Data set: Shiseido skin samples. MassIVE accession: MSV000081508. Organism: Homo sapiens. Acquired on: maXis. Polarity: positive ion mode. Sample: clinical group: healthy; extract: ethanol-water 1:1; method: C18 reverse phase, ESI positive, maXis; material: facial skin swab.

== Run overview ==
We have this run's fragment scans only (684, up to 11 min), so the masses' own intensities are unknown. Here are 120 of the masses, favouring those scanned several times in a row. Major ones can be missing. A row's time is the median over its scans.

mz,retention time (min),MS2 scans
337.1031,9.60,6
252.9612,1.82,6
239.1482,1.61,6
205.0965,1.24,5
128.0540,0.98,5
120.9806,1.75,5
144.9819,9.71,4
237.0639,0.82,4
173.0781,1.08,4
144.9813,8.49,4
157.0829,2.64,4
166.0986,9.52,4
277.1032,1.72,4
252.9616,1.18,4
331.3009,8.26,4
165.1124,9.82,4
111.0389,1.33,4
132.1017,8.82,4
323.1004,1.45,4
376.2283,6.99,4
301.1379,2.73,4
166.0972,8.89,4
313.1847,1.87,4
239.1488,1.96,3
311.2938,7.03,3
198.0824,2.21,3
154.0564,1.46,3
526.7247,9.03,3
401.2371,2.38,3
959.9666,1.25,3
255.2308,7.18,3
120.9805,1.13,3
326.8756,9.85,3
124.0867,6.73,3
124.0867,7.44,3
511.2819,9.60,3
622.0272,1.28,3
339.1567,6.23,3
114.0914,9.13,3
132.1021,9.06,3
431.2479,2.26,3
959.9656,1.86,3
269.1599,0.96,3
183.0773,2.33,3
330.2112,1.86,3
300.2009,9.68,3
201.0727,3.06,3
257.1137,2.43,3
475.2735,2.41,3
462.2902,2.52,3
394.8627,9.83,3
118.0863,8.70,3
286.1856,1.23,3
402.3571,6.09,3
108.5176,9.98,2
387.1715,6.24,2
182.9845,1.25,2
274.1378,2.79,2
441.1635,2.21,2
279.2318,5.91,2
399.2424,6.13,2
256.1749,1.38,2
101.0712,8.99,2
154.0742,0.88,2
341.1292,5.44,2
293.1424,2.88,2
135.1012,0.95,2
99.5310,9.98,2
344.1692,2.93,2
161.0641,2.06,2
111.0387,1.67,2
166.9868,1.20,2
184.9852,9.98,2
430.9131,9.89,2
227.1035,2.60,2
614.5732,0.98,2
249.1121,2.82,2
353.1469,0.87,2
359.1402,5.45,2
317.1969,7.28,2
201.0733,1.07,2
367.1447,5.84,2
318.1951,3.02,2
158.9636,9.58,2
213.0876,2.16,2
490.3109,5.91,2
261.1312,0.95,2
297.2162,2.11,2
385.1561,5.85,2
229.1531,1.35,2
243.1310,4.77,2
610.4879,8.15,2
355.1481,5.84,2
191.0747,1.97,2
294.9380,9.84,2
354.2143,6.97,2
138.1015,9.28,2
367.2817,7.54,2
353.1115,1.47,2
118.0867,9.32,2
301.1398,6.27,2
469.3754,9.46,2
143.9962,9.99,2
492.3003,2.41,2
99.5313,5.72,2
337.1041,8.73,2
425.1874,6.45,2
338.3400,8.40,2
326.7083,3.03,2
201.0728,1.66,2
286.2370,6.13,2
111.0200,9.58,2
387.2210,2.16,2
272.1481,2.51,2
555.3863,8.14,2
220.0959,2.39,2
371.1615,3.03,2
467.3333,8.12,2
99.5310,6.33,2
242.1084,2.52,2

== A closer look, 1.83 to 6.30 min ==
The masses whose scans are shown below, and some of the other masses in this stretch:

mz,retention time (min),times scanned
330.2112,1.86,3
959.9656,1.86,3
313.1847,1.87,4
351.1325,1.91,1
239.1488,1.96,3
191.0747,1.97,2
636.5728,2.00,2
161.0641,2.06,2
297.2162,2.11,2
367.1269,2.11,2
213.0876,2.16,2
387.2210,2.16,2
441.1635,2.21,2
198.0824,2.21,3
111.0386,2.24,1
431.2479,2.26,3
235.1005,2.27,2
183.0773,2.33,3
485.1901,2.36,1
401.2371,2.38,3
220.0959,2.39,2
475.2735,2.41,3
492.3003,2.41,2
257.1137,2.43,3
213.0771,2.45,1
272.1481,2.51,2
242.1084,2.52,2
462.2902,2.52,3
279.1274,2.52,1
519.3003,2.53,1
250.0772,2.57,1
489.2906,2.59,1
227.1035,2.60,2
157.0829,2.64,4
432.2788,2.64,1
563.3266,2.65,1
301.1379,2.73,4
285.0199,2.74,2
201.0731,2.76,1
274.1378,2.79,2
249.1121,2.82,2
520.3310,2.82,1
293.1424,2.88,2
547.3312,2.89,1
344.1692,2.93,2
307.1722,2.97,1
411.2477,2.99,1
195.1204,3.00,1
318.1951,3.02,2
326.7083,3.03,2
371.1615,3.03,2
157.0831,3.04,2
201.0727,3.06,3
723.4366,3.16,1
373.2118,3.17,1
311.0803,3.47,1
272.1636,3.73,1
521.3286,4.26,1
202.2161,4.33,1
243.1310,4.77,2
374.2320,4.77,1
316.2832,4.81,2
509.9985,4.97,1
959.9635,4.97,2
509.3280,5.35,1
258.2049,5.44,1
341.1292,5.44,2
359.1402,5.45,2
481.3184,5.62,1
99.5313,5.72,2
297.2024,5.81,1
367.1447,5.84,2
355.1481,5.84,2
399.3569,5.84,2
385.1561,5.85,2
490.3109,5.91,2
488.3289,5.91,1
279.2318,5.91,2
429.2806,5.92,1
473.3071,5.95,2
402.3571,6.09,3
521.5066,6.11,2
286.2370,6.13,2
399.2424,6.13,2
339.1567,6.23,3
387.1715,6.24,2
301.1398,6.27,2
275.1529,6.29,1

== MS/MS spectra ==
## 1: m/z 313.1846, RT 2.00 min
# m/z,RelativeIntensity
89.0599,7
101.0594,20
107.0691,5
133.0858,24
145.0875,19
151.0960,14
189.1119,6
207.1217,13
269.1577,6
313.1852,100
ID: Assigned product ions: 151.0960 C6H15O4+, 145.0875 C7H13O3+, 133.0858 C6H13O3+, 101.0594 C5H9O2+. C13H29O8+; most likely C13H28O8 as [M+H]+. No structure assigned.
Ranked candidates for C13H28O8 [M+H]+:
- OCCOCCOCCOCC(O)COCCOCCO (in silico), p=0.10
- pentaerythritol ethoxylate (3/4 EO/OH), OCCOCC(COCCO)(COCCO)COCCO, p=0.06
- OCCOCCOCCOCCOCC(O)COCCO (in silico), p=0.03
- something else, p=0.81

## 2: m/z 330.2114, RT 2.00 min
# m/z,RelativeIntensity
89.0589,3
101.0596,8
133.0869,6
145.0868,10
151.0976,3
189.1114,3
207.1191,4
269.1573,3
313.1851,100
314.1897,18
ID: Elutes with scan 1, and the two masses fit one molecule, C13H28O8, as [M+H]+ there and [M+NH4]+ here. The ion is then C13H32NO8+.

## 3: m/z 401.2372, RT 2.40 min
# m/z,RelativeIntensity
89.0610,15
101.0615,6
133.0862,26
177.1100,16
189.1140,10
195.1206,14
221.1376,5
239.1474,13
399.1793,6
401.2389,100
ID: Peaks explained: 195.1206 C8H19O5+, 133.0862 C6H13O3+, 89.0610 C4H9O2+. C17H37O10+; most likely C17H36O10 as [M+H]+. No structure assigned.
Ranked candidates for C17H36O10 [M+H]+:
- COC(O)COCCOCCOCCOCCOCCOCCOCCO, p=0.22
- OCCOCCOCCOCC(CO)(COCCO)COCCOCCO, p=0.20
- OCCOCCOCC(COCCO)(COCCO)COCCOCCO, p=0.12
- something else, p=0.46

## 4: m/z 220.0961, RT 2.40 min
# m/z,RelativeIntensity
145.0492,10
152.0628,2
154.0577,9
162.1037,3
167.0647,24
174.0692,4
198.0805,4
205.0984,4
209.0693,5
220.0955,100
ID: Tentative composition C12H14NO3+. This scan alone may not settle the call.

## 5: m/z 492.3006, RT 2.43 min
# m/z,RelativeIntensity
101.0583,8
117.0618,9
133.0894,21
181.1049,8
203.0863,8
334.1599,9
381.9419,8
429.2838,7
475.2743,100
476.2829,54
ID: Mass differences fit NH3 to 475.2743.

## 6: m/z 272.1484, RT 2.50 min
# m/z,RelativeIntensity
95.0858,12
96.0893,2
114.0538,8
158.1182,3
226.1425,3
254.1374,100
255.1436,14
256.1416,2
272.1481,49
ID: Mass differences fit H2O to 254.1374. Candidate ion formulas, none certain: C11H23NNaO5+, score 0.10.

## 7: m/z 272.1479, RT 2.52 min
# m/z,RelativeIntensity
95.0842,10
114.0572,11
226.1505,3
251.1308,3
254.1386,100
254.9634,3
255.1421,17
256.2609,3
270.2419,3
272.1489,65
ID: Mass differences fit H2O to 254.1386. Candidate ion formulas, none certain: C13H22NO5+, score 0.76. Top candidate: [M+H]+ of C13H21NO5. Assuming C13H22NO5+: fragment formulas: 254.1386 C13H20NO4+, 95.0842 C7H11+.

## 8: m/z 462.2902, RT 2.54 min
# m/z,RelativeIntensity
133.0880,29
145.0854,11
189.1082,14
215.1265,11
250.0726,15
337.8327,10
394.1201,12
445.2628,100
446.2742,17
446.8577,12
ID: Mass differences fit NH3 to 445.2628. Tentative composition C19H44NO11+. This scan alone may not settle the call.

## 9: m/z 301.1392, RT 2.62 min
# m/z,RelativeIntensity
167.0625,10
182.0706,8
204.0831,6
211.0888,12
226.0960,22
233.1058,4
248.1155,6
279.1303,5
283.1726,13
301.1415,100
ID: No annotation.

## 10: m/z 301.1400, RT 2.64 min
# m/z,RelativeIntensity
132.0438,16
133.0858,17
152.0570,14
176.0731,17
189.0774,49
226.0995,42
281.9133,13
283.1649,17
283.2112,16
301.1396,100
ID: Tentative composition C16H22NaO4+. Another ion of the same compound would help confirm this. Much of the strong signal is not assigned to this ion.

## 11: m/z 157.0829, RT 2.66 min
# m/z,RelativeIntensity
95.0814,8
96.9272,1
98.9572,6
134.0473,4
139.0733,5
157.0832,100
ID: Mass differences fit H2O to 139.0733. Tentative composition C6H14NaO3+. This scan alone may not settle the call.

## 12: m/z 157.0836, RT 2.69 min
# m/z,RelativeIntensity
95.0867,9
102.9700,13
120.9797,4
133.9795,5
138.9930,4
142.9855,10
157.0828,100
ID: Tentative composition C6H14NaO3+. This scan alone may not settle the call.

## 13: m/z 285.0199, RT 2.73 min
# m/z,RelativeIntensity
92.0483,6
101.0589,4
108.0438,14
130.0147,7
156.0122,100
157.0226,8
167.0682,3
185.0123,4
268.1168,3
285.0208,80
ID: Fragments: 156.0122 C6H6NO2S+, 108.0438 C6H6NO+, 92.0483 C6H6N+. Likely Sulfachloropyridazine, Nc1ccc(S(=O)(=O)Nc2ccc(Cl)nn2)cc1 (C10H9ClN4O2S, [M+H]+). Class: Benzene and substituted derivatives.
Ranked candidates for C10H9ClN4O2S [M+H]+:
- Sulfachloropyridazine, Nc1ccc(S(=O)(=O)Nc2ccc(Cl)nn2)cc1, p=0.87
- Sulfaclozine, Nc1ccc(S(=O)(=O)Nc2cncc(Cl)n2)cc1, p=0.04
- something else, p=0.09

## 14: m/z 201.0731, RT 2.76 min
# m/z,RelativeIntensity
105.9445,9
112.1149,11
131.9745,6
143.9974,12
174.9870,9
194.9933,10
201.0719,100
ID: Reads as inorganic or metal-containing ion. This scan alone may not settle the call.

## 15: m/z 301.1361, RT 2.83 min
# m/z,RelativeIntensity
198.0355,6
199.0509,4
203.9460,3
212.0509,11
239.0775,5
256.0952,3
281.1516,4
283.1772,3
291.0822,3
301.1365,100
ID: Assigned ions: 212.0509 C13H10NS+, 198.0355 C12H8NS+. Tentative composition C17H21N2OS+.

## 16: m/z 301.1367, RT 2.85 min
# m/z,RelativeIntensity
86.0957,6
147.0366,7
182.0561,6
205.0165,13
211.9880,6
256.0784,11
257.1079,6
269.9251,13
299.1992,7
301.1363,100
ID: Mass differences fit C2H7N to 256.0784. Small ions: 86.0957 C5H12N+.

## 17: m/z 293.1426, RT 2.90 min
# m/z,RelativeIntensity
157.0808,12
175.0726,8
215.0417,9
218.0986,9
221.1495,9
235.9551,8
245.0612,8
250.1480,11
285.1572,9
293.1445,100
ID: No annotation.

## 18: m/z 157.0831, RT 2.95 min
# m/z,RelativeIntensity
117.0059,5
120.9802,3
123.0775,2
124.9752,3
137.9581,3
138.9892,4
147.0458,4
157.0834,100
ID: Reads as inorganic or metal-containing ion. This scan alone may not settle the call.

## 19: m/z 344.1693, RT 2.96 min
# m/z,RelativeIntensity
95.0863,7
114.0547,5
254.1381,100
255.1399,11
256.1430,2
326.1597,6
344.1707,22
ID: Small ions: 95.0863 C7H11+.

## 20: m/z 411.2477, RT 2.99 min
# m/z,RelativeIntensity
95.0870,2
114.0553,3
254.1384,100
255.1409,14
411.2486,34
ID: C21H35N2O6+; most likely C21H34N2O6 as [M+H]+. No structure assigned. Class: Carboxylic acids and derivatives.
Ranked candidates for C21H34N2O6 [M+H]+:
- O=C(CCCC(=O)NCC1CCC(C(=O)O)CC1)NCC1CCC(C(=O)O)CC1 (in silico), p=0.15
- something else, p=0.85

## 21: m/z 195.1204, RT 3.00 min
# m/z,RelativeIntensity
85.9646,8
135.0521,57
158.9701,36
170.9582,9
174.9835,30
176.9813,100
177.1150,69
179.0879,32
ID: Tentative composition C11H16NO2+. What was isolated is the M+1 isotope of that ion.

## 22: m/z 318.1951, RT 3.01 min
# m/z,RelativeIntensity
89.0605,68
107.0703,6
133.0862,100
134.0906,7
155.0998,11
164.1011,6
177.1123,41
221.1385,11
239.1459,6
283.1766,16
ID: Small ions: 89.0605 C4H9O2+.

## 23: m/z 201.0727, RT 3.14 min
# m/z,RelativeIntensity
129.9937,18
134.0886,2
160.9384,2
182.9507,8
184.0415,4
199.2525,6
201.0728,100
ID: Reads as inorganic or metal-containing ion. This scan alone may not settle the call.

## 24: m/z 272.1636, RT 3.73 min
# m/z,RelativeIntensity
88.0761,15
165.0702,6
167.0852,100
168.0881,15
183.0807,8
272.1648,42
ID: Fragments: 183.0807 C13H11O+, 167.0852 C13H11+, 88.0761 C4H10NO+. Best structure, with high confidence: Diphenhydramine-N-oxide, C[N+](C)([O-])CCOC(c1ccccc1)c1ccccc1 (C17H21NO2, [M+H]+). Class: Benzene and substituted derivatives.
Ranked candidates for C17H21NO2 [M+H]+:
- Diphenhydramine-N-oxide, C[N+](C)([O-])CCOC(c1ccccc1)c1ccccc1, p=0.93
- something else, p=0.07

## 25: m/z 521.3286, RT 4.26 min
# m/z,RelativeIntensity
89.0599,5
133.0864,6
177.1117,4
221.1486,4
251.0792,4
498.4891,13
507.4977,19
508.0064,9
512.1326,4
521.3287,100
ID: Small ions: 89.0599 C4H9O2+.

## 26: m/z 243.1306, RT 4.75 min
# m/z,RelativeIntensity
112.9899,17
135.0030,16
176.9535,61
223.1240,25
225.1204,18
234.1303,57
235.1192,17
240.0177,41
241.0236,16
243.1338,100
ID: Mass differences fit H2O to 225.1204, HF to 223.1240.

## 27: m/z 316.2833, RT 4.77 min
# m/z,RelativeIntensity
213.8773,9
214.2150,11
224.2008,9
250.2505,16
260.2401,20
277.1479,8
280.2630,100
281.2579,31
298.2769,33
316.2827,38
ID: Mass differences fit 2 H2O to 280.2630. Fragments: 298.2769 C18H36NO2+, 280.2630 C18H34NO+, 250.2505 C17H32N+, 214.2150 C13H28NO+. Tentative composition C18H38NO3+.

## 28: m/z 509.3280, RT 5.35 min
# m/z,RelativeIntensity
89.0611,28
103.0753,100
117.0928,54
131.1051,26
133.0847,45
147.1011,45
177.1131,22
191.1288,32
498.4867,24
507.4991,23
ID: Small ions: 117.0928 C6H13O2+, 89.0611 C4H9O2+.

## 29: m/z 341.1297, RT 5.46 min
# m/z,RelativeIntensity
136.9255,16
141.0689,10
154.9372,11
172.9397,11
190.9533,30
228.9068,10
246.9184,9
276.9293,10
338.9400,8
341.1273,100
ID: No annotation.

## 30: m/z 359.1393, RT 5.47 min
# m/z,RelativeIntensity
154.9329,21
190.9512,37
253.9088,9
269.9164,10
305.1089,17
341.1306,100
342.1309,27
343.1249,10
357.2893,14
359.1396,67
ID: Mass differences fit H2O to 341.1306, 3 H2O to 305.1089. Tentative composition C22H19N2O3+. Another ion of the same compound would help confirm this.

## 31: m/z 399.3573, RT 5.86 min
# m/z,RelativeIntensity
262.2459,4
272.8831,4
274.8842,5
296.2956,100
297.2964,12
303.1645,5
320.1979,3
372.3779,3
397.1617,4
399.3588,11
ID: [M+H]+ of C23H46N2O3; probably pendecamaine, CCCCCCCCCCCCCCCC(=O)NCCC[N+](C)(C)CC(=O)[O-] or a near isomer. This scan alone may not settle the call.

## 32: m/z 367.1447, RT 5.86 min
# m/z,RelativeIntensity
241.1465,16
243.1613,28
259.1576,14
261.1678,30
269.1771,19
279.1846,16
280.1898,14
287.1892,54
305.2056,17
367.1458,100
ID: Mass differences fit SO3 to 287.1892. Candidate ion formulas, none certain: C16H23N4O4S+, score 0.17.

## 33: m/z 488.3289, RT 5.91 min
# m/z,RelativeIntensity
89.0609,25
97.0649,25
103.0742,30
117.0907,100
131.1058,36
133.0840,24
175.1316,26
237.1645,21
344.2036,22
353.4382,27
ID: Small ions: 89.0609 C4H9O2+.

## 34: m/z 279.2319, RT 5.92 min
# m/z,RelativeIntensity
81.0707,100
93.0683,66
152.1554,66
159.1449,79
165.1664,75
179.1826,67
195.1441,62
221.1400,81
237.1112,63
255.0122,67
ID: Small ions: 81.0707 C6H9+.

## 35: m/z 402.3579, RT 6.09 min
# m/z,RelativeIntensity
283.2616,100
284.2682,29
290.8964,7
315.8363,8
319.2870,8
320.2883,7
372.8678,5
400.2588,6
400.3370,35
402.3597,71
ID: Tentatively 2-hexadecanoyloxyethyl-bis(2-hydroxyethyl)-methylazanium, CCCCCCCCCCCCCCCC(=O)OCC[N+](C)(CCO)CCO or a related isomer (C23H48NO4, [M]+). This scan alone may not settle the call.

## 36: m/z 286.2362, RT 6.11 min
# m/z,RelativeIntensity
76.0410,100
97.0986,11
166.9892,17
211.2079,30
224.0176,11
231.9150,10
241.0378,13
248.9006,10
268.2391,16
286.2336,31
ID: Tentatively Gly-C14:0, CCCCCCCCCCCCCC(=O)NCC(=O)O or a related isomer (C16H31NO3, [M+H]+). Class: Carboxylic acids and derivatives. This scan alone may not settle the call.
Ranked candidates for C16H31NO3 [M+H]+:
- Gly-C14:0, CCCCCCCCCCCCCC(=O)NCC(=O)O, p=0.27
- something else, p=0.73

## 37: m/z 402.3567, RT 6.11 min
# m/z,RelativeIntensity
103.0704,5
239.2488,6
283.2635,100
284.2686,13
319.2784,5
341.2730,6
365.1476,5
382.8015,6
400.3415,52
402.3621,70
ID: Tentatively 2-hexadecanoyloxyethyl-bis(2-hydroxyethyl)-methylazanium, CCCCCCCCCCCCCCCC(=O)OCC[N+](C)(CCO)CCO or a related isomer (C23H48NO4, [M]+). This scan alone may not settle the call.

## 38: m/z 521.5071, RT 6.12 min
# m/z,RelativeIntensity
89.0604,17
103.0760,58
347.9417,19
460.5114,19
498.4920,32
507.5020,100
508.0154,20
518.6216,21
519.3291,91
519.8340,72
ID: Small ions: 89.0604 C4H9O2+.

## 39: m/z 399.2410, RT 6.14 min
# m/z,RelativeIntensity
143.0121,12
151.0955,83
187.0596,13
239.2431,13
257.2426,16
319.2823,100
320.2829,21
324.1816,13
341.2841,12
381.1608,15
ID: Mass differences fit SO3 to 319.2823. Assigned ions: 319.2823 C18H39O4+, 151.0955 C6H15O4+. Tentative composition C18H39O7S+.
Ranked candidates for C18H38O7S [M+H]+:
- 2-[2-(2-dodecoxyethoxy)ethoxy]ethyl hydrogen sulfate, CCCCCCCCCCCCOCCOCCOCCOS(=O)(=O)O, p=0.45
- something else, p=0.55

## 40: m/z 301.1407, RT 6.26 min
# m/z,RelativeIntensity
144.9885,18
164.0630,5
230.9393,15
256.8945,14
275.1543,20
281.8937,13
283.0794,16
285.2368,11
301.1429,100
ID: Tentative composition C16H22NaO4+. Another ion of the same compound would help confirm this.

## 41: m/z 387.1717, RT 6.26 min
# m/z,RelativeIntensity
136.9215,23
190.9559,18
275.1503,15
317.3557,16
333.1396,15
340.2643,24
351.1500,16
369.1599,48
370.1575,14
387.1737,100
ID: Mass differences fit H2O to 369.1599, 2 H2O to 351.1500, 3 H2O to 333.1396.

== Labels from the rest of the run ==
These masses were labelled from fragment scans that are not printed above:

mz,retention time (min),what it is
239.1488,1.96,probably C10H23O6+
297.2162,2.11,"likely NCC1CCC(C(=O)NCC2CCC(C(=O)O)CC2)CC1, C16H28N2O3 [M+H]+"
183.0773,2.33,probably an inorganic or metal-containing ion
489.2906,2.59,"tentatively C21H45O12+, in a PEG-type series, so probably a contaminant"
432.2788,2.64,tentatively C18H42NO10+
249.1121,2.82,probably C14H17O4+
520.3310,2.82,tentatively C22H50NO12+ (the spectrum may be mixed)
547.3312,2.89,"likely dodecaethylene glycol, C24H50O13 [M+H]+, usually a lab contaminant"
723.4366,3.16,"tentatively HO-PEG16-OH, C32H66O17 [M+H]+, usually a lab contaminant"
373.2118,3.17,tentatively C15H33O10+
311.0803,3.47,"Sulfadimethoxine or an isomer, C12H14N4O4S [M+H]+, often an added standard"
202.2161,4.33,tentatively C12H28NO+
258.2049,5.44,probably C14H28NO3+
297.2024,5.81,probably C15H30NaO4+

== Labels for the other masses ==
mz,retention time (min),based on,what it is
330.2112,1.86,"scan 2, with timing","probably [M+NH4]+ of the molecule that gives 313.1847 (C13H28O8), in a PEG-type series, so probably a contaminant"
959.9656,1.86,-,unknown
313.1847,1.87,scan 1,"probably C13H28O8 [M+H]+, in a PEG-type series, so probably a contaminant"
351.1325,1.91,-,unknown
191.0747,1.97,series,"probably an ethoxylated polymer, in a series with steps of C2H4O"
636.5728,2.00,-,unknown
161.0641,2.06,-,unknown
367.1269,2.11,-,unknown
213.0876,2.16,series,"probably an ethoxylated polymer, in a series with steps of C2H4O"
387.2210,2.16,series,"probably an ethoxylated polymer, in a series with steps of C2H4O"
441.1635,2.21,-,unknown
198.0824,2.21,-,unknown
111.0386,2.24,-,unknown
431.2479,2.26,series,"probably an ethoxylated polymer, in a series with steps of C2H4O"
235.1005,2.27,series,"probably an ethoxylated polymer, in a series with steps of C2H4O"
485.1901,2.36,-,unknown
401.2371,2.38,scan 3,"probably C17H36O10 [M+H]+, in a PEG-type series, so probably a contaminant"
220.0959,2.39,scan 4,tentatively C12H14NO3+
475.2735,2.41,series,"probably an ethoxylated polymer, in a series with steps of C2H4O"
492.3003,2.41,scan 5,unknown
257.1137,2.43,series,"probably an ethoxylated polymer, in a series with steps of C2H4O"
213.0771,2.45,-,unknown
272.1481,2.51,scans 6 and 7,unknown
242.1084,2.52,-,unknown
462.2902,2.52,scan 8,tentatively C19H44NO11+
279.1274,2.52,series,"probably an ethoxylated polymer, in a series with steps of C2H4O"
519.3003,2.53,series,"probably an ethoxylated polymer, in a series with steps of C2H4O"
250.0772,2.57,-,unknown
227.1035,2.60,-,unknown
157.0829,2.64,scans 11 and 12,tentatively C6H14NaO3+
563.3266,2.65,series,"probably an ethoxylated polymer, in a series with steps of C2H4O"
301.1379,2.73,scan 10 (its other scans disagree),tentatively C16H22NaO4+ (the spectrum may be mixed)
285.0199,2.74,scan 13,"likely Sulfachloropyridazine, C10H9ClN4O2S [M+H]+, often an added standard"
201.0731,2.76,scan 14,probably an inorganic or metal-containing ion
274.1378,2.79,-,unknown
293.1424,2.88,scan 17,unknown
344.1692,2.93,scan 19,unknown
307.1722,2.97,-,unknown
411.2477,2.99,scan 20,probably C21H34N2O6 [M+H]+
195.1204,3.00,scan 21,perhaps an isotope peak of C11H16NO2+
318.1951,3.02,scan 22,unknown
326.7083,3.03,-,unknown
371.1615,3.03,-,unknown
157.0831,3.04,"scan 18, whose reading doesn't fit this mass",unknown
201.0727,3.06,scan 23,probably an inorganic or metal-containing ion
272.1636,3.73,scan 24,"Diphenhydramine-N-oxide, C17H21NO2 [M+H]+"
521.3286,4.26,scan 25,unknown
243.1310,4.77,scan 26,unknown
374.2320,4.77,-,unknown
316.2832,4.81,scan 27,tentatively C18H38NO3+
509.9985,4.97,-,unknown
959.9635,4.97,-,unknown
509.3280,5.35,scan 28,unknown
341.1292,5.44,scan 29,unknown
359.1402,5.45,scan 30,tentatively C22H19N2O3+
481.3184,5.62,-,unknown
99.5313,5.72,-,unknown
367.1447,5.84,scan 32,unknown
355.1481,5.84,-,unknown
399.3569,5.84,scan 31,"likely pendecamaine or an isomer, C23H46N2O3 [M+H]+, usually a lab contaminant"
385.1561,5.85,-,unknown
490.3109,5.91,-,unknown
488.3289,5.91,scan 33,unknown
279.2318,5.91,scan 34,unknown
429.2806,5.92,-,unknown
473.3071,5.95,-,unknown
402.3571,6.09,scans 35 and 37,"tentatively 2-hexadecanoyloxyethyl-bis(2-hydroxyethyl)-methylazanium or an isomer, C23H48NO4 [M]+, usually a lab contaminant"
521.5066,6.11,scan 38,unknown
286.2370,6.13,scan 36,"tentatively Gly-C14:0 or an isomer, C16H31NO3 [M+H]+"
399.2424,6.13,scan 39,tentatively C18H39O7S+
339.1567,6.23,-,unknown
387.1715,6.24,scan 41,unknown
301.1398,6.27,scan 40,tentatively C16H22NaO4+
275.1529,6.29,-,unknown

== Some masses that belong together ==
- At 1.87 min, 2 masses probably come from one molecule, C13H28O8, in a PEG-type series, so probably a contaminant: 313.1847 [M+H]+ and 330.2112 [M+NH4]+.